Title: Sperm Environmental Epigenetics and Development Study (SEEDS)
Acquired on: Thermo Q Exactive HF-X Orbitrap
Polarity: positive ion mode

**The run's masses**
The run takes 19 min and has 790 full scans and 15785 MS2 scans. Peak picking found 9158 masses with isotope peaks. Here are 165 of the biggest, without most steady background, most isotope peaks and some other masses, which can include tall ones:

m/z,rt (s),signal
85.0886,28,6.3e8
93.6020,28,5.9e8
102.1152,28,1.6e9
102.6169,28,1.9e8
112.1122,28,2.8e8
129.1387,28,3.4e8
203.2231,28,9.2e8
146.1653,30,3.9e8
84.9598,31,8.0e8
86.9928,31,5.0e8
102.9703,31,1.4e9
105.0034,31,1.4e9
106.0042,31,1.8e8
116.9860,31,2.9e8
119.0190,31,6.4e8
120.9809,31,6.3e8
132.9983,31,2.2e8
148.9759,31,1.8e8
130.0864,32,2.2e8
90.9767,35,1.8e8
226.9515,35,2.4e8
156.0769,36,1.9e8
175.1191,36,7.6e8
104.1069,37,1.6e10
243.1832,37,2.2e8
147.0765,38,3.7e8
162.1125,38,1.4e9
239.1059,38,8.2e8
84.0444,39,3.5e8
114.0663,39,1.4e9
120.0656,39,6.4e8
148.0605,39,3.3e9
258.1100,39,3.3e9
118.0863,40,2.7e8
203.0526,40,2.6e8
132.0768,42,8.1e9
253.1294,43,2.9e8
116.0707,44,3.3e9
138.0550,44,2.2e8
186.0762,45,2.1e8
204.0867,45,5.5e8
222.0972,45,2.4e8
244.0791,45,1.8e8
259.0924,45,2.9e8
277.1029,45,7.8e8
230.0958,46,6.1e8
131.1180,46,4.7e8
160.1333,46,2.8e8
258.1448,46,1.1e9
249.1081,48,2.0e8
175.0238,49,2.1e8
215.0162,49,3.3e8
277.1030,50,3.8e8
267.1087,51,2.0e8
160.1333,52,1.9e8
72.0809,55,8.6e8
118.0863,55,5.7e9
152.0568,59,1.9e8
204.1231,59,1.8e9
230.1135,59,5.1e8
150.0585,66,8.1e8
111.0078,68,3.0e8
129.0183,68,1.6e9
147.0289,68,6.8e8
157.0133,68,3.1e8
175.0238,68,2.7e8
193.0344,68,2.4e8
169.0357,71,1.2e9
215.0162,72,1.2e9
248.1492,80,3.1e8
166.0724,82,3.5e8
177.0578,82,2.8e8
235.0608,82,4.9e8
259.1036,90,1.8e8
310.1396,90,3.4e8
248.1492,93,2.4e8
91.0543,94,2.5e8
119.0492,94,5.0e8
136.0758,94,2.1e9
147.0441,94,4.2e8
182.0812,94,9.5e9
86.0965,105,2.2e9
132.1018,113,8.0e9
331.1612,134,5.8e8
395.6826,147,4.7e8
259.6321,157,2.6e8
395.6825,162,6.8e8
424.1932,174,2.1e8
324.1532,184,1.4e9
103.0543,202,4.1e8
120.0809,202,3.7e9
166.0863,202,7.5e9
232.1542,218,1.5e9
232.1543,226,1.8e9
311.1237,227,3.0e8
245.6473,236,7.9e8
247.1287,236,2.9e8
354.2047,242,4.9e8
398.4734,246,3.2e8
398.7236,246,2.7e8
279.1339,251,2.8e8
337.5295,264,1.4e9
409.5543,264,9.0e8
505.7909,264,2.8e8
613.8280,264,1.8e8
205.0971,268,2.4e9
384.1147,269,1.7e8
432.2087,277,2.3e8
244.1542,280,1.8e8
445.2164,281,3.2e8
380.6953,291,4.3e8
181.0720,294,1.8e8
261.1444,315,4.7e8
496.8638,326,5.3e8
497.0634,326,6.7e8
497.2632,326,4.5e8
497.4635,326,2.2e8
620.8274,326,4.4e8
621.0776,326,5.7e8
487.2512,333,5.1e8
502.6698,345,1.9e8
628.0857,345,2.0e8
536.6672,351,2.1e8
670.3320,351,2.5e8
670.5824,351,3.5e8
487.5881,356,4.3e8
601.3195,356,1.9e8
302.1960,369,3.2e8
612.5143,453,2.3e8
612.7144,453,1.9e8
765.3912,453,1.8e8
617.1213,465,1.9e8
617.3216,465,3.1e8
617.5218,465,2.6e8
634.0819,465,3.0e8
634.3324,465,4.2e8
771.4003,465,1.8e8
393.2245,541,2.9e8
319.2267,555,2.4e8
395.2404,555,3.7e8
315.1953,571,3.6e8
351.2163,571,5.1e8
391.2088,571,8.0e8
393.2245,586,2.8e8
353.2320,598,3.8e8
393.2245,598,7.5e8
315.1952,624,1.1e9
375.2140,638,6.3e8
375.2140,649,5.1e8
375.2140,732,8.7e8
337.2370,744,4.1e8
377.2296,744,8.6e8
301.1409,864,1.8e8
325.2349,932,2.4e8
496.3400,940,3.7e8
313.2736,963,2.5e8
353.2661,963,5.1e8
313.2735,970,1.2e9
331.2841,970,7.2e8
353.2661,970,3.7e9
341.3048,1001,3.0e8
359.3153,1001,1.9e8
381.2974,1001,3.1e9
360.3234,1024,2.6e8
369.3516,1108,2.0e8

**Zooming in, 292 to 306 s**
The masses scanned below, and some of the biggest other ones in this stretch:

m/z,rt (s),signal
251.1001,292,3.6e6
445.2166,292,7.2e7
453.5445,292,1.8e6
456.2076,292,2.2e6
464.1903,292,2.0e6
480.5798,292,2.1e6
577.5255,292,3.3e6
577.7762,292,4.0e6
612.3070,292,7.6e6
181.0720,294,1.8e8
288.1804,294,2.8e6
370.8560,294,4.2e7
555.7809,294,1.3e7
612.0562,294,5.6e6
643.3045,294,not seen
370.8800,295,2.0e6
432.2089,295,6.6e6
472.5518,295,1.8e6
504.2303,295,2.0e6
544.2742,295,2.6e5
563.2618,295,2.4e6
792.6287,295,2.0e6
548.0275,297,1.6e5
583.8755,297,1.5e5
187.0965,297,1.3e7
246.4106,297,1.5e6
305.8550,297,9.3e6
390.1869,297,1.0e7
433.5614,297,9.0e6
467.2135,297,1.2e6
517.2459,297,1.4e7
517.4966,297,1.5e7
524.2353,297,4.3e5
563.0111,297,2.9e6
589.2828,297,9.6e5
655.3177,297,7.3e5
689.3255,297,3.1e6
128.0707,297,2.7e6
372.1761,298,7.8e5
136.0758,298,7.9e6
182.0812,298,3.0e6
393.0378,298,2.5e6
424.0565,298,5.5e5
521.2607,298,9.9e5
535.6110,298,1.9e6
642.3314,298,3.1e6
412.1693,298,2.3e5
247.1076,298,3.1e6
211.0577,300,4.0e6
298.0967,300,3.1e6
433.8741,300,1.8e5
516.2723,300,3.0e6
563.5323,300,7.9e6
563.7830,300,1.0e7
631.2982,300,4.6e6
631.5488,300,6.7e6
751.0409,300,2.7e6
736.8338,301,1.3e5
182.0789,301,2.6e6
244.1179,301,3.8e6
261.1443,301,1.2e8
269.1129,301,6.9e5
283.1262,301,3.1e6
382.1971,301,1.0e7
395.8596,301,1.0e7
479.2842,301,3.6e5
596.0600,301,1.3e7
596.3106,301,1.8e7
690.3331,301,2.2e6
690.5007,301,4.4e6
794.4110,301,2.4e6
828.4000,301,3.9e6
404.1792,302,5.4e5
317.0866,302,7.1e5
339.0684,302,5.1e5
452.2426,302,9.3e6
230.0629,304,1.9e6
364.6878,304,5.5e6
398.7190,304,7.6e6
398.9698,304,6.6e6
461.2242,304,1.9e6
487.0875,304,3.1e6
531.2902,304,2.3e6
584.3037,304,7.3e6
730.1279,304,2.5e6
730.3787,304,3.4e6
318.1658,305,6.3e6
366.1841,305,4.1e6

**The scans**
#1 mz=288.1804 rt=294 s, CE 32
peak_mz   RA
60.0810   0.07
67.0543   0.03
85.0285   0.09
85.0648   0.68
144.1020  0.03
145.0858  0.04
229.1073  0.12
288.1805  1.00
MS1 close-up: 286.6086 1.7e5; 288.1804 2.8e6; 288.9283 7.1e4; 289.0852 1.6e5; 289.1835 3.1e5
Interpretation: Likely formula C14H25NO5 ([M+H]+, ion C14H26NO5+).
Fragment ions: 60.0810 = C3H10N+ | 67.0543 = C5H7+ | 85.0285 = C4H5O2+ | 85.0648 = C5H9O+ | 144.1020 = C7H14NO2+ | 145.0858 = C7H13O3+ | 229.1073 = C11H17O5+ | 288.1805 = C14H26NO5+ (precursor)

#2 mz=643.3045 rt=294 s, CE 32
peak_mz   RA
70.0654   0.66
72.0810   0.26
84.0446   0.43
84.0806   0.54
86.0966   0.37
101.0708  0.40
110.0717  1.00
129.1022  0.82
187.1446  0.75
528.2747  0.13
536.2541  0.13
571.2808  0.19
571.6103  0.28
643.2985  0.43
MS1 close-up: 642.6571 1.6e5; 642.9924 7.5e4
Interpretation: Small ions: 129.1022 C6H13N2O+, 110.0717 C5H8N3+, 101.0708 C4H9N2O+, 86.0966 C5H12N+, 84.0806 C5H10N+, 84.0446 C4H6NO+, 72.0810 C4H10N+, 70.0654 C4H8N+.

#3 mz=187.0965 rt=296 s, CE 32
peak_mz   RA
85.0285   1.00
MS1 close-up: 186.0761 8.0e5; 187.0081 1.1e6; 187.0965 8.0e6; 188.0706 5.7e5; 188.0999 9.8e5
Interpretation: Composition C9H15O4+; not identified further.
Fragment ions: 85.0285 = C4H5O2+
Possible structures for C9H14O4 [M+H]+ (probability): 0.18 (5-oxooxolan-3-yl) 3-methylbutanoate, CC(C)CC(=O)OC1COC(=O)C1 | 0.04 (5-oxooxolan-3-yl) 2-methylbutanoate, CCC(C)C(=O)OC1COC(=O)C1 | 0.03 (5-oxooxolan-3-yl) pentanoate, CCCCC(=O)OC1COC(=O)C1 | 0.75 not listed

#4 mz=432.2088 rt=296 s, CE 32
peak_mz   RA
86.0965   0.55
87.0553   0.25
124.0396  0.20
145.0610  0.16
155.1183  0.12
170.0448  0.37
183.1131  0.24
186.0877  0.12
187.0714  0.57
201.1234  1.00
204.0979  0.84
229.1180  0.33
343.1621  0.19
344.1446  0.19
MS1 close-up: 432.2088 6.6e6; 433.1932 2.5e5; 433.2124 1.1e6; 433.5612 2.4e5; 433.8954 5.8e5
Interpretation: Likely formula C17H29N5O8 ([M+H]+, ion C17H30N5O8+). Likely class: Polypeptides.
Fragment ions: 86.0965 = C5H12N+ | 87.0553 = C3H7N2O+ | 124.0396 = C6H6NO2+ | 145.0610 = C5H9N2O3+ | 155.1183 = C8H15N2O+ | 170.0448 = C7H8NO4+ | 183.1131 = C9H15N2O2+ | 186.0877 = C7H12N3O3+ | 187.0714 = C7H11N2O4+ | 201.1234 = C9H17N2O3+ | 204.0979 = C7H14N3O4+ | 229.1180 = C10H17N2O4+ | 343.1621 = C14H23N4O6+ | 344.1446 = C14H22N3O7+

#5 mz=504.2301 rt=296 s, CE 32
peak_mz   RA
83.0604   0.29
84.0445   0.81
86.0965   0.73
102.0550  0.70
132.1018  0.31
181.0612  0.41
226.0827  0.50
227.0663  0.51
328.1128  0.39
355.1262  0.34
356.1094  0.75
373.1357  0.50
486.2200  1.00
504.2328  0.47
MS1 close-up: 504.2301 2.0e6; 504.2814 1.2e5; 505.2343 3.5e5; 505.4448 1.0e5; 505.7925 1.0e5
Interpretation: Likely formula C20H33N5O10 ([M+H]+, ion C20H34N5O10+).
Fragment ions: 83.0604 = C4H7N2+ | 84.0445 = C4H6NO+ | 86.0965 = C5H12N+ | 102.0550 = C4H8NO2+ | 132.1018 = C6H14NO2+ | 181.0612 = C8H9N2O3+ | 226.0827 = C9H12N3O4+ | 227.0663 = C9H11N2O5+ | 356.1094 = C14H18N3O8+ | 373.1357 = C14H21N4O8+ | 486.2200 = C20H32N5O9+ | 504.2328 = C20H34N5O10+ (precursor)

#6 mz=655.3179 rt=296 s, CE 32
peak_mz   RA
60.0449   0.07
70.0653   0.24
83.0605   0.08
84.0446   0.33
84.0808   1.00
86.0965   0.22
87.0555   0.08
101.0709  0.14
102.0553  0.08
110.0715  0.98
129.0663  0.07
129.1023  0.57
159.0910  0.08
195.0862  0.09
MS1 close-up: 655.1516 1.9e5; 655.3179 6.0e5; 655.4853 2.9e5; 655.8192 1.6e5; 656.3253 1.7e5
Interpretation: Small ions: 129.1023 C6H13N2O+, 129.0663 C5H9N2O2+, 110.0715 C5H8N3+, 102.0553 C4H8NO2+, 101.0709 C4H9N2O+, 87.0555 C3H7N2O+, 86.0965 C5H12N+, 84.0808 C5H10N+, 84.0446 C4H6NO+, 83.0605 C4H7N2+, 70.0653 C4H8N+, 60.0449 C2H6NO+. The spectrum may be mixed.

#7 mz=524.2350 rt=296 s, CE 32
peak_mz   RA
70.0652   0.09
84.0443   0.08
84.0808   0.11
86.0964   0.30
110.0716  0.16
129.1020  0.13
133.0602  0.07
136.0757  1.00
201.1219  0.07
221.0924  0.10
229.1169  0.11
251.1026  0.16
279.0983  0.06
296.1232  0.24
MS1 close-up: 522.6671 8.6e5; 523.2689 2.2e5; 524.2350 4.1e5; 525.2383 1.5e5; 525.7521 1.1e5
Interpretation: [M+H]+ of C23H33N5O9; a weak lead is CC(C)CC(NC(=O)C(N)Cc1ccc(O)cc1)C(=O)NC(CC(=O)O)C(=O)NC(CC(N)=O)C(=O)O or something close to it. Likely class: Polypeptides.
Fragment ions: 70.0652 = C4H8N+ | 84.0443 = C4H6NO+ | 84.0808 = C5H10N+ | 86.0964 = C5H12N+ | 110.0716 = C5H8N3+ | 129.1020 = C6H13N2O+ | 133.0602 = C4H9N2O3+ | 136.0757 = C8H10NO+ | 221.0924 = C11H13N2O3+ | 229.1169 = C8H15N5O3+• | 251.1026 = C12H15N2O4+ | 279.0983 = C13H15N2O5+

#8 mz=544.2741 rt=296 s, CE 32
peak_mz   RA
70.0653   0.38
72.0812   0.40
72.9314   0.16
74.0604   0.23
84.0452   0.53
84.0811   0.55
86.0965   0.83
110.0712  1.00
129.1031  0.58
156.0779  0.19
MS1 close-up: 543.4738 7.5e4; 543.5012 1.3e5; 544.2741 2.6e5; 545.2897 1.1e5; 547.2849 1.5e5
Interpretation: Small ions: 110.0712 C5H8N3+, 86.0965 C5H12N+, 84.0811 C5H10N+, 74.0604 C3H8NO+, 72.0812 C4H10N+, 70.0653 C4H8N+.

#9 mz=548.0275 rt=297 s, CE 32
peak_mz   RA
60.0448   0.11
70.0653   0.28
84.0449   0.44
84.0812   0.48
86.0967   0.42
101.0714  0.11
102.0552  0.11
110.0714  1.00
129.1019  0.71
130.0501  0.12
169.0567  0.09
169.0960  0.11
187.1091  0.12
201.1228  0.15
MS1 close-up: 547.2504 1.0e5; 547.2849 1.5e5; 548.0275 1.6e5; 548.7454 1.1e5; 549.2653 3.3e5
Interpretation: Small ions: 130.0501 C5H8NO3+, 129.1019 C6H13N2O+, 110.0714 C5H8N3+, 102.0552 C4H8NO2+, 101.0714 C4H9N2O+, 86.0967 C5H12N+, 84.0812 C5H10N+, 84.0449 C4H6NO+, 70.0653 C4H8N+, 60.0448 C2H6NO+. The spectrum may be mixed.

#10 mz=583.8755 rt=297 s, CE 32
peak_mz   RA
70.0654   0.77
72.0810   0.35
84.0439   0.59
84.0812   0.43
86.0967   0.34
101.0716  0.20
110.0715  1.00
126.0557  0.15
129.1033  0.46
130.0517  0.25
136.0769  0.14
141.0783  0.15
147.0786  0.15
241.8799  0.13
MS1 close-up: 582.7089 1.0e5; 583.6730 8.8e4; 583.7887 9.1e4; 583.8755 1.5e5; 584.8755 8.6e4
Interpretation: Small ions: 110.0715 C5H8N3+, 101.0716 C4H9N2O+, 86.0967 C5H12N+, 84.0812 C5H10N+, 84.0439 C4H6NO+, 72.0810 C4H10N+, 70.0654 C4H8N+. The spectrum may be mixed.

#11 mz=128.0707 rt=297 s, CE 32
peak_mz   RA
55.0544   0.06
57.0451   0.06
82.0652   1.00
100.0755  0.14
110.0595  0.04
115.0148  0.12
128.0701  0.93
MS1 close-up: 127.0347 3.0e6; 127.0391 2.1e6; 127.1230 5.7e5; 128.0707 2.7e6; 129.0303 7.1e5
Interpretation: Composition C6H10NO2+; not identified further. Likely class: Carboxylic acids and derivatives.
Fragment ions: 55.0544 = C4H7+ | 82.0652 = C5H8N+ | 100.0755 = C5H10NO+ | 110.0595 = C6H8NO+ | 128.0701 = C6H10NO2+ (precursor)
Possible structures (probability): 0.12 2,3,4,5-tetrahydropyridine-2-carboxylic acid, O=C(O)C1CCCC=N1 as [M+H]+ | 0.06 O=C(O)C1CCC(O)CN1 as [M+H-H2O]+ | 0.04 Allysine, NC(CCCC=O)C(=O)O as [M+H-H2O]+ | 0.78 not listed

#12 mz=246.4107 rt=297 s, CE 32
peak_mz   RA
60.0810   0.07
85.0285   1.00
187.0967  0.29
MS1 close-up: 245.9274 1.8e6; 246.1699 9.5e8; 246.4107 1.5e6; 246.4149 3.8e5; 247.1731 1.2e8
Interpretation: Unknown. The spectrum may be mixed.

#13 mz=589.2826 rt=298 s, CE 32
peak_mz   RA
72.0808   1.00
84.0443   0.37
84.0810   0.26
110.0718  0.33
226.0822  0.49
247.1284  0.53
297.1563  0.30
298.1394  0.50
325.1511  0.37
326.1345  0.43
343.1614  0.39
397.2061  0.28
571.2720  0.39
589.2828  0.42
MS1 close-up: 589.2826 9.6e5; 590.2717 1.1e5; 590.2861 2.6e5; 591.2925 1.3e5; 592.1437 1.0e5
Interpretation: Likely formula C24H40N6O11 ([M+H]+, ion C24H41N6O11+). Likely class: Carboxylic acids and derivatives.
Fragment ions: 72.0808 = C4H10N+ | 84.0443 = C4H6NO+ | 84.0810 = C5H10N+ | 110.0718 = C5H8N3+ | 226.0822 = C9H12N3O4+ | 247.1284 = C10H19N2O5+ | 297.1563 = C13H21N4O4+ | 298.1394 = C13H20N3O5+ | 325.1511 = C14H21N4O5+ | 326.1345 = C14H20N3O6+ | 571.2720 = C24H39N6O10+ | 589.2828 = C24H41N6O11+ (precursor)

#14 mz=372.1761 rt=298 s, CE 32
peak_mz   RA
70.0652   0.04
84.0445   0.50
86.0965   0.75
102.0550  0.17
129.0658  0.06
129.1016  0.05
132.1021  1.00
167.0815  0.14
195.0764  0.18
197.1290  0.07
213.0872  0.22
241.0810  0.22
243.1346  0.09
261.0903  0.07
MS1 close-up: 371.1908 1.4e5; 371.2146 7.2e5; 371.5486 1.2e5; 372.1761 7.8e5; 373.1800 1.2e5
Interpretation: Composition C16H26N3O7+; not identified further. Likely class: Carboxylic acids and derivatives.
Fragment ions: 70.0652 = C4H8N+ | 84.0445 = C4H6NO+ | 86.0965 = C5H12N+ | 102.0550 = C4H8NO2+ | 129.0658 = C5H9N2O2+ | 129.1016 = C6H13N2O+ | 132.1021 = C6H14NO2+ | 167.0815 = C8H11N2O2+ | 195.0764 = C9H11N2O3+ | 197.1290 = C10H17N2O2+ | 213.0872 = C9H13N2O4+ | 243.1346 = C11H19N2O4+
Possible structures for C16H27N3O8 [M+H-H2O]+ (probability): 0.10 Glu-Glu-Leu, CC(C)CC(NC(=O)C(CCC(=O)O)NC(=O)C(N)CCC(=O)O)C(=O)O | 0.04 Glu-Glu-Ile, CCC(C)C(NC(=O)C(CCC(=O)O)NC(=O)C(N)CCC(=O)O)C(=O)O | 0.86 not listed

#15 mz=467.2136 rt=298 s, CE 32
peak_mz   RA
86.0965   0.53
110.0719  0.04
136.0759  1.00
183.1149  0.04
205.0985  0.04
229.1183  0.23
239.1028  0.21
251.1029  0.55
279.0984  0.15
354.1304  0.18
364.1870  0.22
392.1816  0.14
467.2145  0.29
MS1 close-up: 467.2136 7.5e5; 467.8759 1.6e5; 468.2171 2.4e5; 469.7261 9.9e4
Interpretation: Likely formula C21H30N4O8 ([M+H]+, ion C21H31N4O8+). Likely class: Polypeptides.
Fragment ions: 86.0965 = C5H12N+ | 110.0719 = C5H8N3+ | 136.0759 = C8H10NO+ | 229.1183 = C10H17N2O4+ | 239.1028 = C11H15N2O4+ | 251.1029 = C12H15N2O4+ | 279.0984 = C13H15N2O5+ | 354.1304 = C15H20N3O7+ | 364.1870 = C18H26N3O5+ | 392.1816 = C19H26N3O6+ | 467.2145 = C21H31N4O8+ (precursor)

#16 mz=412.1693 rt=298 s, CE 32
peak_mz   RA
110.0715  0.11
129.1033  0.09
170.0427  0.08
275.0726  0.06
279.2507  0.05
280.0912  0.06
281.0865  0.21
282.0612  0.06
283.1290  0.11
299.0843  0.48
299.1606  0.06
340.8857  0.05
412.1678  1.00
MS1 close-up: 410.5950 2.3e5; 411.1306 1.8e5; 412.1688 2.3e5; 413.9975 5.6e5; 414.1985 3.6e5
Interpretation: [M+Na]+ of C16H27N3O8; a weak lead is Glu-Glu-Leu, CC(C)CC(NC(=O)C(CCC(=O)O)NC(=O)C(N)CCC(=O)O)C(=O)O or something close to it. Likely class: Polypeptides. Another ion of the same compound would help confirm this.
Fragment ions: 110.0715 = C5H8N3+ | 129.1033 = C6H13N2O+ | 170.0427 = C5H9NNaO4+ | 280.0912 = C10H15N3NaO5+ | 283.1290 = C13H19N2O5+ | 299.0843 = C10H16N2NaO7+ | 299.1606 = C14H23N2O5+ | 412.1678 = C16H27N3NaO8+ (precursor)

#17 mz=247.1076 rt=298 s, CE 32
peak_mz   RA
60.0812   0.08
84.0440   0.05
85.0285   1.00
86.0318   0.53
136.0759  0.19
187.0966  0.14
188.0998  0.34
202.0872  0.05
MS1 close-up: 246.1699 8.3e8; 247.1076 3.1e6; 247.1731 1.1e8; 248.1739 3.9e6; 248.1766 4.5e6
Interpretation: Composition C13H15N2O3+; not identified further. Likely class: Carboxylic acids and derivatives.
Fragment ions: 60.0812 = C3H10N+ | 84.0440 = C4H6NO+ | 85.0285 = C4H5O2+ | 136.0759 = C8H10NO+ | 202.0872 = C12H12NO2+

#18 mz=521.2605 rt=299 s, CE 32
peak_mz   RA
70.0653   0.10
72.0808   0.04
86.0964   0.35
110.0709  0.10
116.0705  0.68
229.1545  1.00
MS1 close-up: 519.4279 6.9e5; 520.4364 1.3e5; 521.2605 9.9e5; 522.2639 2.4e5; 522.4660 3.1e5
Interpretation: Composition C25H37N4O8+; not identified further.
Fragment ions: 70.0653 = C4H8N+ | 72.0808 = C4H10N+ | 86.0964 = C5H12N+ | 110.0709 = C5H8N3+ | 116.0705 = C5H10NO2+ | 229.1545 = C11H21N2O3+

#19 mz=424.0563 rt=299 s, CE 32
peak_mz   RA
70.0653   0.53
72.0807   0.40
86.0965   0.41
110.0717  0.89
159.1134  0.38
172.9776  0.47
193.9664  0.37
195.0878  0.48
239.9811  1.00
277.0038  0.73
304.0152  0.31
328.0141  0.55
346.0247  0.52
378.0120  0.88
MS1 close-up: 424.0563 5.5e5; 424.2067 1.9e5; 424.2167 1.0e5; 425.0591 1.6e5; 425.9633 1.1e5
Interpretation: Small ions: 159.1134 C7H15N2O2+, 110.0717 C5H8N3+, 86.0965 C5H12N+, 72.0807 C4H10N+, 70.0653 C4H8N+.

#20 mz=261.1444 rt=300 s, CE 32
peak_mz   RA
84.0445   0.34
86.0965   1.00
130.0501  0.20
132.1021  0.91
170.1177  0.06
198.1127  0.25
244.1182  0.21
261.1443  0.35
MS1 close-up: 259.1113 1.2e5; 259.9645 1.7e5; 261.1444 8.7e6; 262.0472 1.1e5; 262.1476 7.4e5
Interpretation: Level 2: gamma-Glutamylleucine | C11H20N2O5 | [M+H]+ | CC(C)CC(N=C(O)CCC(N)C(=O)O)C(=O)O No standard was run, so an isomer is possible. Compound class: Organic acids and derivatives / Carboxylic acids and derivatives.
Fragment ions: 84.0445 = C4H6NO+ | 86.0965 = C5H12N+ | 130.0501 = C5H8NO3+ | 132.1021 = C6H14NO2+ | 170.1177 = C9H16NO2+ | 198.1127 = C10H16NO3+ | 244.1182 = C11H18NO5+ | 261.1443 = C11H21N2O5+ (precursor)

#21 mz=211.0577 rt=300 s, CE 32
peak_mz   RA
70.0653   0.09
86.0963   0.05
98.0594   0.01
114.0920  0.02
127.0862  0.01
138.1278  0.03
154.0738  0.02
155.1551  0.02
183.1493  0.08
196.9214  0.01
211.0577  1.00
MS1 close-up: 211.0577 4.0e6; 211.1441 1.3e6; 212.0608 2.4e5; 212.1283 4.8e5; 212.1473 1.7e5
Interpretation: Unassigned.

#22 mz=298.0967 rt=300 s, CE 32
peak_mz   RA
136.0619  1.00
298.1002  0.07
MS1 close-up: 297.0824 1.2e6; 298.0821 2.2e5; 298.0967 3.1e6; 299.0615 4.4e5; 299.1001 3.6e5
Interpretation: [M+H]+, C11H15N5O3S, CSCC1OC(n2cnc3c(N)ncnc32)C(O)C1O, 5'-methylthioadenosine [level 2]. Compound class: 5-deoxyribonucleosides.
Fragment ions: 136.0619 = C5H6N5+ protonated adenine | 298.1002 = C11H16N5O3S+ (precursor)

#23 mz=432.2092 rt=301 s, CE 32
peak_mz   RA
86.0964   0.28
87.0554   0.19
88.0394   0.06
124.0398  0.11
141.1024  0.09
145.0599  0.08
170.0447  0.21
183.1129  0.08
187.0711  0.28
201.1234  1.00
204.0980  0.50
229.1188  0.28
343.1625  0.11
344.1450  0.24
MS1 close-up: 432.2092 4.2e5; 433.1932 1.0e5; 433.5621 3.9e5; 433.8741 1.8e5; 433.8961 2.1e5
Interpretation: Likely formula C17H29N5O8 ([M+H]+, ion C17H30N5O8+).
Fragment ions: 86.0964 = C5H12N+ | 87.0554 = C3H7N2O+ | 88.0394 = C3H6NO2+ | 124.0398 = C6H6NO2+ | 141.1024 = C7H13N2O+ | 170.0447 = C7H8NO4+ | 183.1129 = C9H15N2O2+ | 187.0711 = C7H11N2O4+ | 201.1234 = C9H17N2O3+ | 204.0980 = C7H14N3O4+ | 229.1188 = C10H17N2O4+ | 343.1625 = C14H23N4O6+ | 344.1450 = C14H22N3O7+

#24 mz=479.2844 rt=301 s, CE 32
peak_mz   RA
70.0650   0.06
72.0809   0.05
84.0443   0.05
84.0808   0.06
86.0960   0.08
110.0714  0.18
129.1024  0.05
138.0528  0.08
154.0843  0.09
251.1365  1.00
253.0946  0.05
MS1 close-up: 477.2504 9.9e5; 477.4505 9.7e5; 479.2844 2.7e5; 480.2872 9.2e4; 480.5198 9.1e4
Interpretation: Composition C22H40N4NaO6+; not identified further. Likely class: Carboxylic acids and derivatives.
Fragment ions: 70.0650 = C4H8N+ | 72.0809 = C4H10N+ | 84.0443 = C4H6NO+ | 84.0808 = C5H10N+ | 86.0960 = C5H12N+ | 110.0714 = C5H8N3+ | 129.1024 = C6H13N2O+ | 138.0528 = C5H9NNaO2+ | 154.0843 = C6H13NNaO2+ | 251.1365 = C11H20N2NaO3+

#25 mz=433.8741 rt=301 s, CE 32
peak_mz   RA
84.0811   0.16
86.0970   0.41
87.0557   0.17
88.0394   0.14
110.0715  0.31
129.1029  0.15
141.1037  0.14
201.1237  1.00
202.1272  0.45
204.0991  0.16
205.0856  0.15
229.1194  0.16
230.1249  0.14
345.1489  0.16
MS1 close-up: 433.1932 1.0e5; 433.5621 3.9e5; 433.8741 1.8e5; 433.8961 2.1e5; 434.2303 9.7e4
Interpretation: Small ions: 129.1029 C6H13N2O+, 110.0715 C5H8N3+, 88.0394 C3H6NO2+, 87.0557 C3H7N2O+, 86.0970 C5H12N+, 84.0811 C5H10N+. The spectrum may be mixed.

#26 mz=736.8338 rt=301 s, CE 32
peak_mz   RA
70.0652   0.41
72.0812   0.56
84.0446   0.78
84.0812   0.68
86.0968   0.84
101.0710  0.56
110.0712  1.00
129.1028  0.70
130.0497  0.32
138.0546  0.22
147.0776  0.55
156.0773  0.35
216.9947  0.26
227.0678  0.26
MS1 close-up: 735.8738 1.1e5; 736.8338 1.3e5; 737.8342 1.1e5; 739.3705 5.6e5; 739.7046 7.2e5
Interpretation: Small ions: 130.0497 C5H8NO3+, 129.1028 C6H13N2O+, 110.0712 C5H8N3+, 101.0710 C4H9N2O+, 86.0968 C5H12N+, 84.0812 C5H10N+, 84.0446 C4H6NO+, 72.0812 C4H10N+, 70.0652 C4H8N+.

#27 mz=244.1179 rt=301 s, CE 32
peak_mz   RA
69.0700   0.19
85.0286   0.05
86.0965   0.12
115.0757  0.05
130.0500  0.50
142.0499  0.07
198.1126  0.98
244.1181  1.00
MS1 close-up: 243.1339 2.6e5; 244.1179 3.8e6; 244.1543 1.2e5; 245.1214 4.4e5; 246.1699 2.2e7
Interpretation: Appears at about the same time as scan 20, and the two masses fit one molecule, C11H20N2O5, as [M+H]+ there and [M+H-NH3]+ here. So this ion is probably C11H18NO5+.
Fragment ions: 69.0700 = C5H9+ | 85.0286 = C4H5O2+ | 86.0965 = C5H12N+ | 115.0757 = C6H11O2+ | 130.0500 = C5H8NO3+ | 142.0499 = C6H8NO3+ | 198.1126 = C10H16NO3+ | 244.1181 = C11H18NO5+ (precursor)

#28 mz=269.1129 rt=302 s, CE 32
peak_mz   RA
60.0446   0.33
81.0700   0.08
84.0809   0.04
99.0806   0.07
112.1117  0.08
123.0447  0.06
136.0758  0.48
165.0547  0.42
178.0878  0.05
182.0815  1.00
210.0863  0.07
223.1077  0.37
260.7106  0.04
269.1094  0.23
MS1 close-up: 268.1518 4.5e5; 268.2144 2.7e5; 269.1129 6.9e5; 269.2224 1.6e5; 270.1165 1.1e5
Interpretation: Composition C12H17N2O5+; not identified further. Likely class: Carboxylic acids and derivatives.
Fragment ions: 60.0446 = C2H6NO+ | 81.0700 = C6H9+ | 84.0809 = C5H10N+ | 99.0806 = C6H11O+ | 112.1117 = C7H14N+ | 123.0447 = C7H7O2+ | 136.0758 = C8H10NO+ | 165.0547 = C9H9O3+ | 182.0815 = C9H12NO3+ | 223.1077 = C11H15N2O3+

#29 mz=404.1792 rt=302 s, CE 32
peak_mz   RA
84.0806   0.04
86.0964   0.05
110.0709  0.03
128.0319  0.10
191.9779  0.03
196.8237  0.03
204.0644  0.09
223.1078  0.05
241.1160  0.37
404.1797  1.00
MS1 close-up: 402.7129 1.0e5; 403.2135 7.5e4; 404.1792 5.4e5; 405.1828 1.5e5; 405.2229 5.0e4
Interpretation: [M+Na]+ of C18H27N3O6; a weak lead is Tyr-Leu-Ser, CC(C)CC(NC(=O)C(N)Cc1ccc(O)cc1)C(=O)NC(CO)C(=O)O or something close to it.
Fragment ions: 84.0806 = C5H10N+ | 86.0964 = C5H12N+ | 110.0709 = C5H8N3+ | 128.0319 = C3H7NNaO3+ | 223.1078 = C11H15N2O3+ | 241.1160 = C9H18N2NaO4+ | 404.1797 = C18H27N3NaO6+ (precursor)

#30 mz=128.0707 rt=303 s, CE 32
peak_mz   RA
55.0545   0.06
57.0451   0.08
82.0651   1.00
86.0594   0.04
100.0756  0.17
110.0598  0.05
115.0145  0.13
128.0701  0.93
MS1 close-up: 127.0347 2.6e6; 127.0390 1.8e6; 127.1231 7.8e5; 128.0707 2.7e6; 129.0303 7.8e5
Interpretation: Composition C6H10NO2+; not identified further. Likely class: Carboxylic acids and derivatives. Possibly formed in the source.
Fragment ions: 55.0545 = C4H7+ | 82.0651 = C5H8N+ | 86.0594 = C4H8NO+ | 100.0756 = C5H10NO+ | 110.0598 = C6H8NO+ | 128.0701 = C6H10NO2+ (precursor)

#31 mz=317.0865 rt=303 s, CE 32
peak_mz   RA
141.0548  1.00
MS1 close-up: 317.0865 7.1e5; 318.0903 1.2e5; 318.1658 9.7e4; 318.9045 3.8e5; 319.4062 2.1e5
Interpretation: Likely formula C13H16O9 ([M+H]+, ion C13H17O9+). Likely class: Organooxygen compounds.
Fragment ions: 141.0548 = C7H9O3+

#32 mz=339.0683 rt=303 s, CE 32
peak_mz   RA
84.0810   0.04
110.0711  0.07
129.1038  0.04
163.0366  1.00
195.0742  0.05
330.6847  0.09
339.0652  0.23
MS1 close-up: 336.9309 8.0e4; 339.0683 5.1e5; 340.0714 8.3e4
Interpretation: Comes out with scan 31, and the two masses fit one molecule, C13H16O9, as [M+H]+ there and [M+Na]+ here. The ion is then C13H16NaO9+.
Fragment ions: 163.0366 = C7H8NaO3+ | 339.0652 = C13H16NaO9+ (precursor)

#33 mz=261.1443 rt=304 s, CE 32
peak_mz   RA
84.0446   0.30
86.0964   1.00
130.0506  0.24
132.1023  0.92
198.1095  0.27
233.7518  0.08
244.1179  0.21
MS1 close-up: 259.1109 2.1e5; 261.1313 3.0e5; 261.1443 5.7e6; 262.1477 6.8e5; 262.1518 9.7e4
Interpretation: gamma-Glutamylleucine, C11H20N2O5, [M+H]+, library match (level 2). SMILES C(N)(CCC(O)=NC(CC(C)C)C(=O)O)C(=O)O A positional isomer or stereoisomer could give the same spectrum.
Fragment ions: 84.0446 = C4H6NO+ | 86.0964 = C5H12N+ | 130.0506 = C5H8NO3+ | 132.1023 = C6H14NO2+ | 244.1179 = C11H18NO5+

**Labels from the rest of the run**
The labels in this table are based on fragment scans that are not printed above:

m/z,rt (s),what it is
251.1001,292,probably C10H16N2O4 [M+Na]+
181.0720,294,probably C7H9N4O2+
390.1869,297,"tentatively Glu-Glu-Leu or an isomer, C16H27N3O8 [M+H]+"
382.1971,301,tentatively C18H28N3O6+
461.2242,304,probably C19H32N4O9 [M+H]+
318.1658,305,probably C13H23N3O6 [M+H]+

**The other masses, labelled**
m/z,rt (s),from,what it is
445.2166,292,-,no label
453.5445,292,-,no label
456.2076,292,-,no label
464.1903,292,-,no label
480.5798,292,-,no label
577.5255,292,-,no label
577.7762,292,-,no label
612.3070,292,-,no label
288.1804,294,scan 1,probably C14H25NO5 [M+H]+
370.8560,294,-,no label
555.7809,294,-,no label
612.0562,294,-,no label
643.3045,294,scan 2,no label
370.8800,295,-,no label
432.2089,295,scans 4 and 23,probably C17H29N5O8 [M+H]+
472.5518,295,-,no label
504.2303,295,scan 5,probably C20H33N5O10 [M+H]+
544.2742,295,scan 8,no label
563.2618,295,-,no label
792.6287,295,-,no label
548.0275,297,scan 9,no label
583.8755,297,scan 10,no label
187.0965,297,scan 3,C9H15O4+
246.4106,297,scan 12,no label
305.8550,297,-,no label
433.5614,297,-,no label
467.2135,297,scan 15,probably C21H30N4O8 [M+H]+
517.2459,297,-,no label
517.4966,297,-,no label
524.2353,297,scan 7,"tentatively CC(C)CC(NC(=O)C(N)Cc1ccc(O)cc1)C(=O)NC(CC(=O)O)C(=O)NC(CC(N)=O)C(=O)O or an isomer, C23H33N5O9 [M+H]+"
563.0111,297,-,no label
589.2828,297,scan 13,probably C24H40N6O11 [M+H]+
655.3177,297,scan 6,no label
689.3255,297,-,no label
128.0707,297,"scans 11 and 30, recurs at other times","C6H10NO2+ (perhaps background, or a peak's tail)"
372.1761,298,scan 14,C16H26N3O7+
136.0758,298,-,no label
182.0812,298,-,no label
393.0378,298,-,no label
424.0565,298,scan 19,no label
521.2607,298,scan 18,C25H37N4O8+
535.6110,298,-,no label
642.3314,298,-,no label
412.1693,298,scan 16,"tentatively Glu-Glu-Leu or an isomer, C16H27N3O8 [M+Na]+"
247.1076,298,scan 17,C13H15N2O3+
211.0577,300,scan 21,no label
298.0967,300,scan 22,"putatively 5'-methylthioadenosine, C11H15N5O3S [M+H]+"
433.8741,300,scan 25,no label
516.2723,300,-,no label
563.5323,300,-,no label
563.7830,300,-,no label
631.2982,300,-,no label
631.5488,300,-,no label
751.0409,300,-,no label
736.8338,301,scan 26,no label
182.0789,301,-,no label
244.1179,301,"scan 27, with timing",probably [M+H-NH3]+ of the molecule that gives 261.1443 (putatively gamma-Glutamylleucine or an isomer)
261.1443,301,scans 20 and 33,"putatively gamma-Glutamylleucine or an isomer, C11H20N2O5 [M+H]+"
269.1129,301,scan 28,C12H17N2O5+
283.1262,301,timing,probably [M+Na]+ of the molecule that gives 261.1443 (putatively gamma-Glutamylleucine or an isomer)
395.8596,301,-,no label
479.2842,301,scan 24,C22H40N4NaO6+
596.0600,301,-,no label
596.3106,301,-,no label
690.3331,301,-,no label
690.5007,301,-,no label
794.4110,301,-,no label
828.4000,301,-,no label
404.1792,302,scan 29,"tentatively Tyr-Leu-Ser or an isomer, C18H27N3O6 [M+Na]+"
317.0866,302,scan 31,probably C13H16O9 [M+H]+
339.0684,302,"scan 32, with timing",probably [M+Na]+ of the molecule that gives 317.0866 (C13H16O9)
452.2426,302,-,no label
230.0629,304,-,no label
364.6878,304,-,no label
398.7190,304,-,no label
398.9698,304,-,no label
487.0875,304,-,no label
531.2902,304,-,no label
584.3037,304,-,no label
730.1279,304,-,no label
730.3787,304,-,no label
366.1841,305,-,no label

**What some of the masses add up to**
- At 301 s, 3 masses probably come from one molecule, putatively gamma-Glutamylleucine or an isomer (C11H20N2O5): 261.1443 [M+H]+, 283.1262 [M+Na]+ and 244.1179 [M+H-NH3]+.
- At 302 s, 2 masses probably come from one molecule, C13H16O9: 317.0866 [M+H]+ and 339.0684 [M+Na]+.